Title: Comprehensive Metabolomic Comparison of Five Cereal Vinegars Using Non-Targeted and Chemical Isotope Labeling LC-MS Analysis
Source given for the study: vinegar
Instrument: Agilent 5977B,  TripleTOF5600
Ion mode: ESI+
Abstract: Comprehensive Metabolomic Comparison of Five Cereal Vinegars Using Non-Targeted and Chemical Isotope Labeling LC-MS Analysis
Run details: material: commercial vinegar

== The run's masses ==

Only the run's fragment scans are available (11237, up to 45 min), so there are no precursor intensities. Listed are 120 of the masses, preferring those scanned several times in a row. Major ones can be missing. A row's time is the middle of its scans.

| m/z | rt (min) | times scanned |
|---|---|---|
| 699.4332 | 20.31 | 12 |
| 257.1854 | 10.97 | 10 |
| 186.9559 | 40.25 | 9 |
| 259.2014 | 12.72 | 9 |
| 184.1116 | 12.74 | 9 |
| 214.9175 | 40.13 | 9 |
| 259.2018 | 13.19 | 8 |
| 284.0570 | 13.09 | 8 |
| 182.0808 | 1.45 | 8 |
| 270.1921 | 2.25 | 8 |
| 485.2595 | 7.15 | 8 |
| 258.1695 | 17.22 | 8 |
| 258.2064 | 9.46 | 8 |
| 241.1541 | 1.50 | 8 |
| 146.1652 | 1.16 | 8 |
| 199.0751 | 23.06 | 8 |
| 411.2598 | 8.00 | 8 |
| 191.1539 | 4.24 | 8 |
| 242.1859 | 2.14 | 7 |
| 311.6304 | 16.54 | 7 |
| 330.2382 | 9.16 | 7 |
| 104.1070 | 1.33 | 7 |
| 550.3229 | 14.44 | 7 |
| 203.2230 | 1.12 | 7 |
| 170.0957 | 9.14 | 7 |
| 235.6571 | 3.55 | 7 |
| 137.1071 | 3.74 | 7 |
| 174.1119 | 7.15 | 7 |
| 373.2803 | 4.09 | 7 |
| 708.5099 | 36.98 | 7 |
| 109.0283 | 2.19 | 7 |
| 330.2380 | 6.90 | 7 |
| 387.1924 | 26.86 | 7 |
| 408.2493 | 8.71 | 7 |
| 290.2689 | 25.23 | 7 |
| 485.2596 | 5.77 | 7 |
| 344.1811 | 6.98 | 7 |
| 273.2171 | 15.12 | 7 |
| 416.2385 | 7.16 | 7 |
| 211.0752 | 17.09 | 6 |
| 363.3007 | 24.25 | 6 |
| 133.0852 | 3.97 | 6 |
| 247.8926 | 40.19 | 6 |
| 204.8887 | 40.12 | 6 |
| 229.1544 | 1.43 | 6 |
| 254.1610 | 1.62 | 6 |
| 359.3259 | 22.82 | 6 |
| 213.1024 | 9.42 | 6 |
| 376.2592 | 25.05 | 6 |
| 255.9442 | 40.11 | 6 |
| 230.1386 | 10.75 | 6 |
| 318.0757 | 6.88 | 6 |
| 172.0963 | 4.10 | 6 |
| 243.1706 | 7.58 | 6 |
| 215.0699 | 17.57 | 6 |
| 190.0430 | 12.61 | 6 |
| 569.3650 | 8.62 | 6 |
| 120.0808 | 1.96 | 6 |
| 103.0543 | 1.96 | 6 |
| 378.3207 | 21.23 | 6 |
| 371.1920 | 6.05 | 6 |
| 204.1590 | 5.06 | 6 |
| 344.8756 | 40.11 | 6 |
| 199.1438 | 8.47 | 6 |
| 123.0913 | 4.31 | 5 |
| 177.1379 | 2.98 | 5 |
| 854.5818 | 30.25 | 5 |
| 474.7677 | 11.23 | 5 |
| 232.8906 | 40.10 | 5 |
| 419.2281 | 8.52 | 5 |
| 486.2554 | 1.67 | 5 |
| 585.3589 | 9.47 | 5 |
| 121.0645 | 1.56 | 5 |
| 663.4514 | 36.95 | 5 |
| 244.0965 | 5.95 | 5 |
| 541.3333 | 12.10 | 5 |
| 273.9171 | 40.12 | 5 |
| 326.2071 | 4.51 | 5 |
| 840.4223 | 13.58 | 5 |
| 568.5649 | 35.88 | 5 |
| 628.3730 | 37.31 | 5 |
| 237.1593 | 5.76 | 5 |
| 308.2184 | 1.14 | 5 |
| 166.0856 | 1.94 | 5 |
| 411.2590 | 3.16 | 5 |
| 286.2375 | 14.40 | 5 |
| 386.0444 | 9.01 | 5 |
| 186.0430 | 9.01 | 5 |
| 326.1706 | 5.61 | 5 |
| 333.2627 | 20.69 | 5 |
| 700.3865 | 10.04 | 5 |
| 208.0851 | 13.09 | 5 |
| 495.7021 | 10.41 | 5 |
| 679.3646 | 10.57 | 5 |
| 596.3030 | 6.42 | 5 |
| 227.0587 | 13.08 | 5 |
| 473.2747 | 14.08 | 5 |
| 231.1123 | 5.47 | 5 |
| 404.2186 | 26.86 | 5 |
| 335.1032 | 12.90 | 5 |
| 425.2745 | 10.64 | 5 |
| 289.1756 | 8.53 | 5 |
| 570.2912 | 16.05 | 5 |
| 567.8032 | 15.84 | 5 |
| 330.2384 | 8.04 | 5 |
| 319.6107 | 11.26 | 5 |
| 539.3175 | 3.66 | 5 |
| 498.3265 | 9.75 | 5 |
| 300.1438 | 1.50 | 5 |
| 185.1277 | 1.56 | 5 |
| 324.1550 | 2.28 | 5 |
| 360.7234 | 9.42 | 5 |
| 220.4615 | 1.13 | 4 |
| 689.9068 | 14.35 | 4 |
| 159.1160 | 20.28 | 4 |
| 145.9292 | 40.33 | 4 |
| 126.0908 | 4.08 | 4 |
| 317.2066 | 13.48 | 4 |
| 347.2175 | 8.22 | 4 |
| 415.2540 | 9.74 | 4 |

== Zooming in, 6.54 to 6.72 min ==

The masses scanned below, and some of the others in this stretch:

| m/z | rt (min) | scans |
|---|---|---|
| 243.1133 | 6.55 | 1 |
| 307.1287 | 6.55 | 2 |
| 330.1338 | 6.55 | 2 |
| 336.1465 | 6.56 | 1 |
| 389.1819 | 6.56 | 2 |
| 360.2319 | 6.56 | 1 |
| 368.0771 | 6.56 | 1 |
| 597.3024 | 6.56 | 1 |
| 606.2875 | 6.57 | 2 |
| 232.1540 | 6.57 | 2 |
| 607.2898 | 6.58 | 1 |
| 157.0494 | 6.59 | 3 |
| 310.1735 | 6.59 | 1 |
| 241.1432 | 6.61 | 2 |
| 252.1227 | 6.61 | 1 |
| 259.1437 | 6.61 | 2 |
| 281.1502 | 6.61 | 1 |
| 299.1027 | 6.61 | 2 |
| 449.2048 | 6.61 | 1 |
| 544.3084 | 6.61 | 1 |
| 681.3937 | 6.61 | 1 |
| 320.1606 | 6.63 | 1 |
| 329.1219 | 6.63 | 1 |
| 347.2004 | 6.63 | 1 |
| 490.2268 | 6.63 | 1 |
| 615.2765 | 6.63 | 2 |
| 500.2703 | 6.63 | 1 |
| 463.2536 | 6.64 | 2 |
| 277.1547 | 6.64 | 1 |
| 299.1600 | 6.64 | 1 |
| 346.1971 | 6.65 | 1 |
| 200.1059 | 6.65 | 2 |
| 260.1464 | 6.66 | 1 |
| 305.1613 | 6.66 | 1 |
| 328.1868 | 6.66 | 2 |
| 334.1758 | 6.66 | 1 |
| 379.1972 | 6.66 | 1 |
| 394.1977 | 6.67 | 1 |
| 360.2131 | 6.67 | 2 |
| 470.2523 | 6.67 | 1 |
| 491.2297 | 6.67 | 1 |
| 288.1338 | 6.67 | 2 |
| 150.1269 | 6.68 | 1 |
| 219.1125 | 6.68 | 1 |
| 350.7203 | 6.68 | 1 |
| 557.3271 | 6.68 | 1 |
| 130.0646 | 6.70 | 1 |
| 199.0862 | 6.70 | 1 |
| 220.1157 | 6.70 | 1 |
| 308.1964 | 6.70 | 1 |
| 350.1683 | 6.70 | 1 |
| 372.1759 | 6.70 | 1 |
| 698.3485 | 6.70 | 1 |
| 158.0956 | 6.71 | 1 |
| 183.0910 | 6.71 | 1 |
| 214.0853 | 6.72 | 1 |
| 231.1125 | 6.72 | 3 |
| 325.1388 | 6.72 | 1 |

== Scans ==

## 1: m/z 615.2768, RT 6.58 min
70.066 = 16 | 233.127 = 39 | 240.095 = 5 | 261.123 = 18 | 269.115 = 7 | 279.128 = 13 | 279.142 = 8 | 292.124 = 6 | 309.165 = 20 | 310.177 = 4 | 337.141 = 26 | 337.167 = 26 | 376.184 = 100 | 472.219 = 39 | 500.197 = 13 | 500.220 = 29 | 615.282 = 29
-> Ion C29H39N6O9+, likely [M+H]+ of C29H38N6O9; structure open. Class: Polypeptides. This scan alone may not settle the call.
Annotated peaks: m/z 240.095 C5H14N5O6+ | m/z 261.123 C14H17N2O3+ | m/z 279.128 C18H17NO2+• | m/z 279.142 C8H19N6O5+ | m/z 292.124 C9H18N5O6+ | m/z 472.219 C23H30N5O6+ | m/z 500.197 C27H26N5O5+ | m/z 500.220 C27H28N6O4+• | m/z 615.282 C29H39N6O9+ precursor

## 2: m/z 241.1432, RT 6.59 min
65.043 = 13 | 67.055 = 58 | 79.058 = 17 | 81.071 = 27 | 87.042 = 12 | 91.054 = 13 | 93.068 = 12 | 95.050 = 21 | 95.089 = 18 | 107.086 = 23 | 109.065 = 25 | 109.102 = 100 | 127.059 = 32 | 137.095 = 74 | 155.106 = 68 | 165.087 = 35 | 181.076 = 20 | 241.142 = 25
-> Tentative composition C13H21O4+. The call may need more than this one scan.

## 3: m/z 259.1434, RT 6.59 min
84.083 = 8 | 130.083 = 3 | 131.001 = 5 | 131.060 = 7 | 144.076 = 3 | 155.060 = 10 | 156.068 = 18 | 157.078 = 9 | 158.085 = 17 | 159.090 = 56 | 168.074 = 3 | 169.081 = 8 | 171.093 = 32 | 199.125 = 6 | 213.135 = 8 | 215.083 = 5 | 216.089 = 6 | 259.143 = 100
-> The ion is C15H19N2O2+. Another ion of the same compound would help confirm this.

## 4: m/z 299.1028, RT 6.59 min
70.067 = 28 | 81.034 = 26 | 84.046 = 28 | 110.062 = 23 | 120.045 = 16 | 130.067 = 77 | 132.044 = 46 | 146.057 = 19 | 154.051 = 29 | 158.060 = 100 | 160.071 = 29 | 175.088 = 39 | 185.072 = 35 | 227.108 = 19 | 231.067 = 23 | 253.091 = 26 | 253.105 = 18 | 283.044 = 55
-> The ion is C16H15N2O4+.

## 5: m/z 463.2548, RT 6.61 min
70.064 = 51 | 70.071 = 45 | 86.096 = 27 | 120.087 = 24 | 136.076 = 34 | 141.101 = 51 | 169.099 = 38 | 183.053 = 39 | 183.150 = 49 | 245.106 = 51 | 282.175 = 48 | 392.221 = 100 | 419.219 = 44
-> Tentative composition C23H35N4O6+. The call may need more than this one scan.
Annotated peaks: m/z 70.064 C4H8N+ | m/z 86.096 C5H12N+ | m/z 136.076 C8H10NO+ | m/z 183.053 C8H9NO4+• | m/z 183.150 C10H19N2O+ | m/z 245.106 C17H13N2+ | m/z 282.175 C18H22N2O+• | m/z 419.219 C22H31N2O6+ loss of CH4N2

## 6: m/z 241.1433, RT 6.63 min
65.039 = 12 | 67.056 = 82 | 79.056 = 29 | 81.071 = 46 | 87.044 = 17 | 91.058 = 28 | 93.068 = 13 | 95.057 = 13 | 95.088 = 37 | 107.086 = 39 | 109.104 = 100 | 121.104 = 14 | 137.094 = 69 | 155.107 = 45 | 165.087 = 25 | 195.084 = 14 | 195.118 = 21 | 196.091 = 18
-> Tentative composition C13H21O4+. The call may need more than this one scan. Much of the strong signal is not assigned to this ion.

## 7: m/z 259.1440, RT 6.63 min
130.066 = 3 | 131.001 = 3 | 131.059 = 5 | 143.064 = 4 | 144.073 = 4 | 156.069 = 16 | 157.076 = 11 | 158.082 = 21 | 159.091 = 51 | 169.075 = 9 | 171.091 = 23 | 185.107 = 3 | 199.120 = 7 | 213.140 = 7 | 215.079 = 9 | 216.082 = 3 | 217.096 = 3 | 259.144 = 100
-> The ion is C15H19N2O2+. Another ion of the same compound would help confirm this.

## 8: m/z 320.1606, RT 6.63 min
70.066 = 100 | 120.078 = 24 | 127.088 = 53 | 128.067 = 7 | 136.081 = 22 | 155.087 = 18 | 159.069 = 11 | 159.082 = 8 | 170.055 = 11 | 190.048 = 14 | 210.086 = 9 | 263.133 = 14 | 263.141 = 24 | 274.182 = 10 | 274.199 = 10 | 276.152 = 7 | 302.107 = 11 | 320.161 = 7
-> Low-mass fragments fit 155.087 C12H11+, 70.066 C4H8N+. Possible markers: 70.066 (proline immonium).

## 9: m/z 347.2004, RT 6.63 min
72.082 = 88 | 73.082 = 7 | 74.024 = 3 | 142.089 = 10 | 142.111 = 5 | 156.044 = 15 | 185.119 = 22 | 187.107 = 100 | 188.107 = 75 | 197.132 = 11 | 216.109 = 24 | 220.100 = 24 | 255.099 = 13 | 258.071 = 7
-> Ion C15H28N3O6+, likely [M+H]+ of C15H27N3O6; structure open. The selected precursor is its M+1 isotope peak.

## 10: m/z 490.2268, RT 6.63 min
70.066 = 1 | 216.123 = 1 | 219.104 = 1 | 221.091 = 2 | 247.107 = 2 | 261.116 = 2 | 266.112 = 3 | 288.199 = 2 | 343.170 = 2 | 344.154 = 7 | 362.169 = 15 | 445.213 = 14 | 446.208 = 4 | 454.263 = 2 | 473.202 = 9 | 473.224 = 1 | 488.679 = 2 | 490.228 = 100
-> Ion C21H33N5NaO7+, likely [M+Na]+ of C21H33N5O7; structure open. Class: Polypeptides. Another ion of the same compound would help confirm this.
Annotated peaks: m/z 261.116 C7H18N4NaO5+ | m/z 288.199 C10H27N5NaO3+ | m/z 344.154 C11H23N5NaO6+ | m/z 473.202 C21H30N4NaO7+ loss of NH3 | m/z 490.228 C21H33N5NaO7+ precursor

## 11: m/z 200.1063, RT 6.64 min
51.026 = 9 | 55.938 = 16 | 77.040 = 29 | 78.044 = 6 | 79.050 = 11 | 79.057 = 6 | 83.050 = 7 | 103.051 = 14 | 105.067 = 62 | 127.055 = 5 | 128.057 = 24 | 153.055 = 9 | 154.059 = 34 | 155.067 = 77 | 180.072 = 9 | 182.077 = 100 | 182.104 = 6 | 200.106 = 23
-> The ion is C13H14NO+. This scan alone may not settle the call. Much of the strong signal is not assigned to this ion.

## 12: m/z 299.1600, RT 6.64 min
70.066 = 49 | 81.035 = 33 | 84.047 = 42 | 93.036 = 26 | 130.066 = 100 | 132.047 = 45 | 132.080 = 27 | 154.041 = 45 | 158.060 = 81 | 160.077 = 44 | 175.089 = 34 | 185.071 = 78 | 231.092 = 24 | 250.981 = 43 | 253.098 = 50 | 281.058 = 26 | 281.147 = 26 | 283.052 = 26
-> Tentative composition C14H23N2O5+. This scan alone may not settle the call.

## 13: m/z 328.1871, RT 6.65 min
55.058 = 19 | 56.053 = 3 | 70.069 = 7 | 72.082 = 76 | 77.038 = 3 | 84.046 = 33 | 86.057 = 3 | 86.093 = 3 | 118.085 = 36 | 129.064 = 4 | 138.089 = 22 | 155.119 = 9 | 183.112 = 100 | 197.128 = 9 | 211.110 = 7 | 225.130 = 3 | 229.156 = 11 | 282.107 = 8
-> Tentative composition C15H26N3O5+. Another ion of the same compound would help confirm this.

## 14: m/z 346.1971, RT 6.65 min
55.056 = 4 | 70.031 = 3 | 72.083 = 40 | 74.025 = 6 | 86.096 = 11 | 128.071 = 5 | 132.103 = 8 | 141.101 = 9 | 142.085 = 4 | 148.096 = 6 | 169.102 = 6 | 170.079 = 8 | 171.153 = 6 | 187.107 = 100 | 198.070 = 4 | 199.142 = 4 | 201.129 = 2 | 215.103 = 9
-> Ion C15H28N3O6+, likely [M+H]+ of C15H27N3O6; structure open.
Annotated peaks: m/z 74.025 C2H4NO2+ | m/z 86.096 C5H12N+ | m/z 128.071 C6H10NO2+ | m/z 132.103 C6H14NO2+ | m/z 169.102 C13H13+ | m/z 170.079 C3H12N3O5+ | m/z 187.107 C8H15N2O3+ | m/z 215.103 C9H15N2O4+

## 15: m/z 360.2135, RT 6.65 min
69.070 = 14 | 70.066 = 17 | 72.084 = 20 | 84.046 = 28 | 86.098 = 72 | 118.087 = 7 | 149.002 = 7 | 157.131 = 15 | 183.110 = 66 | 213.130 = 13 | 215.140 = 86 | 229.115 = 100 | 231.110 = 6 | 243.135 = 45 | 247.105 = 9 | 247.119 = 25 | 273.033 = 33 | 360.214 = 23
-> Low-mass fragments fit 118.087 C5H12NO2+, 70.066 C4H8N+, 69.070 C5H9+. Possible markers: 70.066 (proline immonium).

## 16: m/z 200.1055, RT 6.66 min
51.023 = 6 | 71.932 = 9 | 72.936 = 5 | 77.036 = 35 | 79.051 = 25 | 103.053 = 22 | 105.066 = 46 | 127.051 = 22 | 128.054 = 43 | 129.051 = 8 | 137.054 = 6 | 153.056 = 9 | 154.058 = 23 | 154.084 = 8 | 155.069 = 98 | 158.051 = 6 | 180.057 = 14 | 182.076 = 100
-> The ion is C13H14NO+. This scan alone may not settle the call. Much of the strong signal is not assigned to this ion.

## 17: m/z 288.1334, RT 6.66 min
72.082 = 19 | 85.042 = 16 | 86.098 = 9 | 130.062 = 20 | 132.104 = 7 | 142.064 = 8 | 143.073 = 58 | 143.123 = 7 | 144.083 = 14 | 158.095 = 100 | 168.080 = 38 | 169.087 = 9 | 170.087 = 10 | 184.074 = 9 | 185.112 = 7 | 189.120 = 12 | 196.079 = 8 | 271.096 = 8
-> The ion is C15H18N3O3+. Class: Carboxylic acids and derivatives.
Annotated peaks: m/z 130.062 C4H8N3O2+ | m/z 142.064 C10H8N+ | m/z 143.073 C10H9N+• | m/z 168.080 C12H10N+ | m/z 169.087 C9H13O3+

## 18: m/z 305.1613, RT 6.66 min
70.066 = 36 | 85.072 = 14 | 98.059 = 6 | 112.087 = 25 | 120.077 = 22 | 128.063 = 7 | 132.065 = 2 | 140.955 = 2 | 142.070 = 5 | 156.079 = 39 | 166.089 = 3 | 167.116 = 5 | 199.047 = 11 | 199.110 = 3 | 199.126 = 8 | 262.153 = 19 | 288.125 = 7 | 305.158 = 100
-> Low-mass fragments fit 132.065 C5H10NO3+, 70.066 C4H8N+. Possible markers: 70.066 (proline immonium).

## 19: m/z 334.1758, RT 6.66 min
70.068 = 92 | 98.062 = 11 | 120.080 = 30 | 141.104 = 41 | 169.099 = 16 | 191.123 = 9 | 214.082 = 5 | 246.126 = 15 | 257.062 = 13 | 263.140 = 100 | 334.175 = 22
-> The ion is C17H24N3O4+. This scan alone may not settle the call.

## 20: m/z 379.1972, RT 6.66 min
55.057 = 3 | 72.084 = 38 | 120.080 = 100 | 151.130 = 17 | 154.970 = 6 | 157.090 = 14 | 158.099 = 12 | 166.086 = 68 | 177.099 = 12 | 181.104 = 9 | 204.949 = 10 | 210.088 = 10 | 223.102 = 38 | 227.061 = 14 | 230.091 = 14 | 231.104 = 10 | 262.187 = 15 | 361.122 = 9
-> Ion C18H27N4O5+, likely [M+H]+ of C18H26N4O5; structure open.
Candidates for C18H26N4O5 [M+H]+, with the chance of each: CC(C)C(N)C(=O)NCC(=O)NCC(=O)NC(Cc1ccccc1)C(=O)O (in silico) (0.11) | none of these (0.89)
Annotated peaks: m/z 120.080 C8H10N+ | m/z 166.086 C9H12NO2+ | m/z 177.099 C5H13N4O3+ | m/z 210.088 C9H12N3O3+ | m/z 230.091 C9H14N2O5+• | m/z 231.104 C17H13N+•

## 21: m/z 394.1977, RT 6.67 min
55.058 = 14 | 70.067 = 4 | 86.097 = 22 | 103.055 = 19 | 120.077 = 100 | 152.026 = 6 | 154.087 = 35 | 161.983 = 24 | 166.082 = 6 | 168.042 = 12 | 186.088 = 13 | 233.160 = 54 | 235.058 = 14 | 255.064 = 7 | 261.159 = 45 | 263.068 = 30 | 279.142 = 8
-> Tentative composition C19H28N3O6+.
Candidates for C19H27N3O6 [M+H]+, with the chance of each: Leu-Phe-Asp, CC(C)CC(N)C(=O)NC(Cc1ccccc1)C(=O)NC(CC(=O)O)C(=O)O (0.19) | Phe-Leu-Asp, CC(C)CC(NC(=O)C(N)Cc1ccccc1)C(=O)NC(CC(=O)O)C(=O)O (0.11) | Phe-Ile-Asp, CCC(C)C(NC(=O)C(N)Cc1ccccc1)C(=O)NC(CC(=O)O)C(=O)O (0.07) | Asp-Leu-Phe, CC(C)CC(NC(=O)C(N)CC(=O)O)C(=O)NC(Cc1ccccc1)C(=O)O (0.05) | none of these (0.58)
Annotated peaks: m/z 86.097 C5H12N+ | m/z 103.055 C8H7+ | m/z 120.077 C3H10N3O2+ | m/z 154.087 C8H12NO2+ | m/z 166.082 C4H12N3O4+ | m/z 186.088 C7H12N3O3+ | m/z 235.058 C10H9N3O4+• | m/z 261.159 C15H21N2O2+ | m/z 263.068 C12H11N2O5+

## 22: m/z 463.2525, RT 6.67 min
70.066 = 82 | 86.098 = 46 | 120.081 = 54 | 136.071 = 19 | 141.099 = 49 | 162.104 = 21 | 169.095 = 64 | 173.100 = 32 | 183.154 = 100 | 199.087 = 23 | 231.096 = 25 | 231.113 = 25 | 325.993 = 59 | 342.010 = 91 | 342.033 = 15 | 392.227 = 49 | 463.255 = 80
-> Low-mass fragments fit 120.081 C8H10N+, 86.098 C5H12N+, 70.066 C4H8N+. Possible markers: 120.081 (phenylalanine immonium), 86.098 (leucine or isoleucine immonium), 70.066 (proline immonium).

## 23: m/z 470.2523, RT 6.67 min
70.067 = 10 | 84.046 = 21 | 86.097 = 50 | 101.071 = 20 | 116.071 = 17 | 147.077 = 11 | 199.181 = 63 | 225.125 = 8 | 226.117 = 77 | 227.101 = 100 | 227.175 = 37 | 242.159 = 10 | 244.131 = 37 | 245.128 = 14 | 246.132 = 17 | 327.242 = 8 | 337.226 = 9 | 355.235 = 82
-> Low-mass fragments fit 147.077 C5H11N2O3+, 116.071 C5H10NO2+, 101.071 C4H9N2O+, 86.097 C5H12N+. Possible markers: 86.097 (leucine or isoleucine immonium).

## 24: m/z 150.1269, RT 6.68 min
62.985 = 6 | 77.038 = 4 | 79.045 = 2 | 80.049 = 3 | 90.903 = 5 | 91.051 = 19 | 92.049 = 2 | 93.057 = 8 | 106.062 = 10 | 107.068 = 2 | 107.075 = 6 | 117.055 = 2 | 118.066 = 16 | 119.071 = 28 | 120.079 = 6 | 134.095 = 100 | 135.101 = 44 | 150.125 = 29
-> Tentative composition C10H16N+. The call may need more than this one scan.

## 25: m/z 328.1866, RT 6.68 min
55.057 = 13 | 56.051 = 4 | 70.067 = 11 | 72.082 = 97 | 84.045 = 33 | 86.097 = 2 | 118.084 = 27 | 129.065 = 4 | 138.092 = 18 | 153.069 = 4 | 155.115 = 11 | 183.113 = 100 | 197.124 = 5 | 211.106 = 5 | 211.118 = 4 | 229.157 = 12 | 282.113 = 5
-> Tentative composition C15H26N3O5+. Another ion of the same compound would help confirm this.
Annotated peaks: m/z 84.045 C4H6NO+ | m/z 138.092 C8H12NO+ | m/z 183.113 C9H15N2O2+ | m/z 229.157 C14H19N3+•

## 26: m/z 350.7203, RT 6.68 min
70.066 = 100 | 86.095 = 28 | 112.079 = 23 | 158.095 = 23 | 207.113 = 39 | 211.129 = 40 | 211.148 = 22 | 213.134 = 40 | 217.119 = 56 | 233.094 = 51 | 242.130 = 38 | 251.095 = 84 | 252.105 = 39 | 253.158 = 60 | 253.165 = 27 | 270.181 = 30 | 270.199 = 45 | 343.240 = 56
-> Low-mass fragments fit 70.066 C4H8N+. Possible markers: 70.066 (proline immonium).

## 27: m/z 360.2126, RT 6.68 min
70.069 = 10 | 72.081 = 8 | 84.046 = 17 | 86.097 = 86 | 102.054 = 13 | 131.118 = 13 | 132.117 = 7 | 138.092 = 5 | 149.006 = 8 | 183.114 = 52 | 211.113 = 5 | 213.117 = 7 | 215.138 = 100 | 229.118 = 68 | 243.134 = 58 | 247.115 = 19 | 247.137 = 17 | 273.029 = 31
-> The ion is C16H30N3O6+.
Annotated peaks: m/z 72.081 C4H10N+ | m/z 86.097 C5H12N+ | m/z 102.054 C4H8NO2+ | m/z 131.118 C6H15N2O+ | m/z 138.092 C8H12NO+ | m/z 183.114 C9H15N2O2+ | m/z 211.113 C15H15O+ | m/z 229.118 C10H17N2O4+ | m/z 243.134 C11H19N2O4+

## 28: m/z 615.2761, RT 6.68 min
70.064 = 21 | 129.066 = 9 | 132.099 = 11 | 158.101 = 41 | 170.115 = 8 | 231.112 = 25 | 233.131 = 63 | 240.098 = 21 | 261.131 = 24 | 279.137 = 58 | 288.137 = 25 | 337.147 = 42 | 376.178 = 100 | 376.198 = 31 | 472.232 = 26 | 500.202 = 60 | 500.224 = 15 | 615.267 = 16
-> Ion C29H39N6O9+, likely [M+H]+ of C29H38N6O9; structure open. Class: Polypeptides. This scan alone may not settle the call.
Annotated peaks: m/z 70.064 C4H8N+ | m/z 129.066 C5H9N2O2+ | m/z 231.112 C13H15N2O2+ | m/z 240.098 C10H14N3O4+ | m/z 261.131 C8H17N6O4+ | m/z 500.202 C25H30N3O8+ | m/z 500.224 C20H32N6O9+•

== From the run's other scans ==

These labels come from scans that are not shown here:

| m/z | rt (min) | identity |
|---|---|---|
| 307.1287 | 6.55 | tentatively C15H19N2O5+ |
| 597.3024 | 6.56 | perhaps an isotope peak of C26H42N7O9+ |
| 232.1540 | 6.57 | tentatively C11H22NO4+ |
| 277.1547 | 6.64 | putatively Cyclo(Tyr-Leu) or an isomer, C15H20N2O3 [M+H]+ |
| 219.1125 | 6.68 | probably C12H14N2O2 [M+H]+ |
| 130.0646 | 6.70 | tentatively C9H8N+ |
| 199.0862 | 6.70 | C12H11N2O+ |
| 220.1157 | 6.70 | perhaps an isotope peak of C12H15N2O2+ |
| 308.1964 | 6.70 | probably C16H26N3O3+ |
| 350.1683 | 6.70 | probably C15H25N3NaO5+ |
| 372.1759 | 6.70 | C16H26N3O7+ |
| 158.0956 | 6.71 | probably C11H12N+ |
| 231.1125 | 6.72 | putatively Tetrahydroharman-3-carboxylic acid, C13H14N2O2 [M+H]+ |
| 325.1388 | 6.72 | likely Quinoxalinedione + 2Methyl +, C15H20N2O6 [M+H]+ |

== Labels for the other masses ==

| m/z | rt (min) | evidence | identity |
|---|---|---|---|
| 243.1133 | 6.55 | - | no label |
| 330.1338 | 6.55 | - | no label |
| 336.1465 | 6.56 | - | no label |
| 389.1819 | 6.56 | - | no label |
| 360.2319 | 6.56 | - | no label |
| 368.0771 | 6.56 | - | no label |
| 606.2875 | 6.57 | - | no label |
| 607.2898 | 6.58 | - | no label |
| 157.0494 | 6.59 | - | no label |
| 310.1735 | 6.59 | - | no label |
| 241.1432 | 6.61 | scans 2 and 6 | tentatively C13H21O4+ |
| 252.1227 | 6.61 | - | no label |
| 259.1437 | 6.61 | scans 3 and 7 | probably C15H19N2O2+ |
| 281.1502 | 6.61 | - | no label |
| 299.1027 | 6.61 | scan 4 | probably C16H15N2O4+ |
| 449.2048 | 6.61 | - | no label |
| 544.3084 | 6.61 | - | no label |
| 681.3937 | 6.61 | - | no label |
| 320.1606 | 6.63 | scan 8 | no label |
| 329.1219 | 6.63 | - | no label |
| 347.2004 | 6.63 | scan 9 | perhaps an isotope peak of C15H28N3O6+ |
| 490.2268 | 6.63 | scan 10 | probably C21H33N5O7 [M+Na]+ |
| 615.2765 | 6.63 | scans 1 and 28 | probably C29H38N6O9 [M+H]+ |
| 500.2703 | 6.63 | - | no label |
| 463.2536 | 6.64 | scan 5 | tentatively C23H35N4O6+ |
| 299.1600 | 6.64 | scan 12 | tentatively C14H23N2O5+ |
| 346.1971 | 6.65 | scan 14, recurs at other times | probably C15H27N3O6 [M+H]+ (perhaps background, or a peak's tail) |
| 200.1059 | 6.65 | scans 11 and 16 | probably C13H14NO+ (the spectrum may be mixed) |
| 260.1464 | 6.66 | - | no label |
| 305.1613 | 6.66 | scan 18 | no label |
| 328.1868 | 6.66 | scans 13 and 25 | tentatively C15H26N3O5+ |
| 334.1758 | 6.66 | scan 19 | probably C17H24N3O4+ |
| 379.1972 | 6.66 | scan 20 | probably C18H26N4O5 [M+H]+ |
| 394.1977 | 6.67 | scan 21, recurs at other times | tentatively C19H28N3O6+ (perhaps background, or a peak's tail) |
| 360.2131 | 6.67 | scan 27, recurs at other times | C16H30N3O6+ (perhaps background, or a peak's tail) |
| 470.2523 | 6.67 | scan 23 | no label |
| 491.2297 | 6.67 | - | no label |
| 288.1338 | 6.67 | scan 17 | C15H18N3O3+ |
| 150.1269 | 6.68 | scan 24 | tentatively C10H16N+ |
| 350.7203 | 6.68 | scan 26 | no label |
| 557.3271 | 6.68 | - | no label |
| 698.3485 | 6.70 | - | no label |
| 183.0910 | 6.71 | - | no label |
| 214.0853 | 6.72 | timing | probably [M+H-NH3]+ of the molecule that gives 231.1125 (putatively Tetrahydroharman-3-carboxylic acid) |

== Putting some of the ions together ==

- At 6.72 min, 2 masses probably come from one molecule, putatively Tetrahydroharman-3-carboxylic acid (C13H14N2O2): 231.1125 [M+H]+ and 214.0853 [M+H-NH3]+.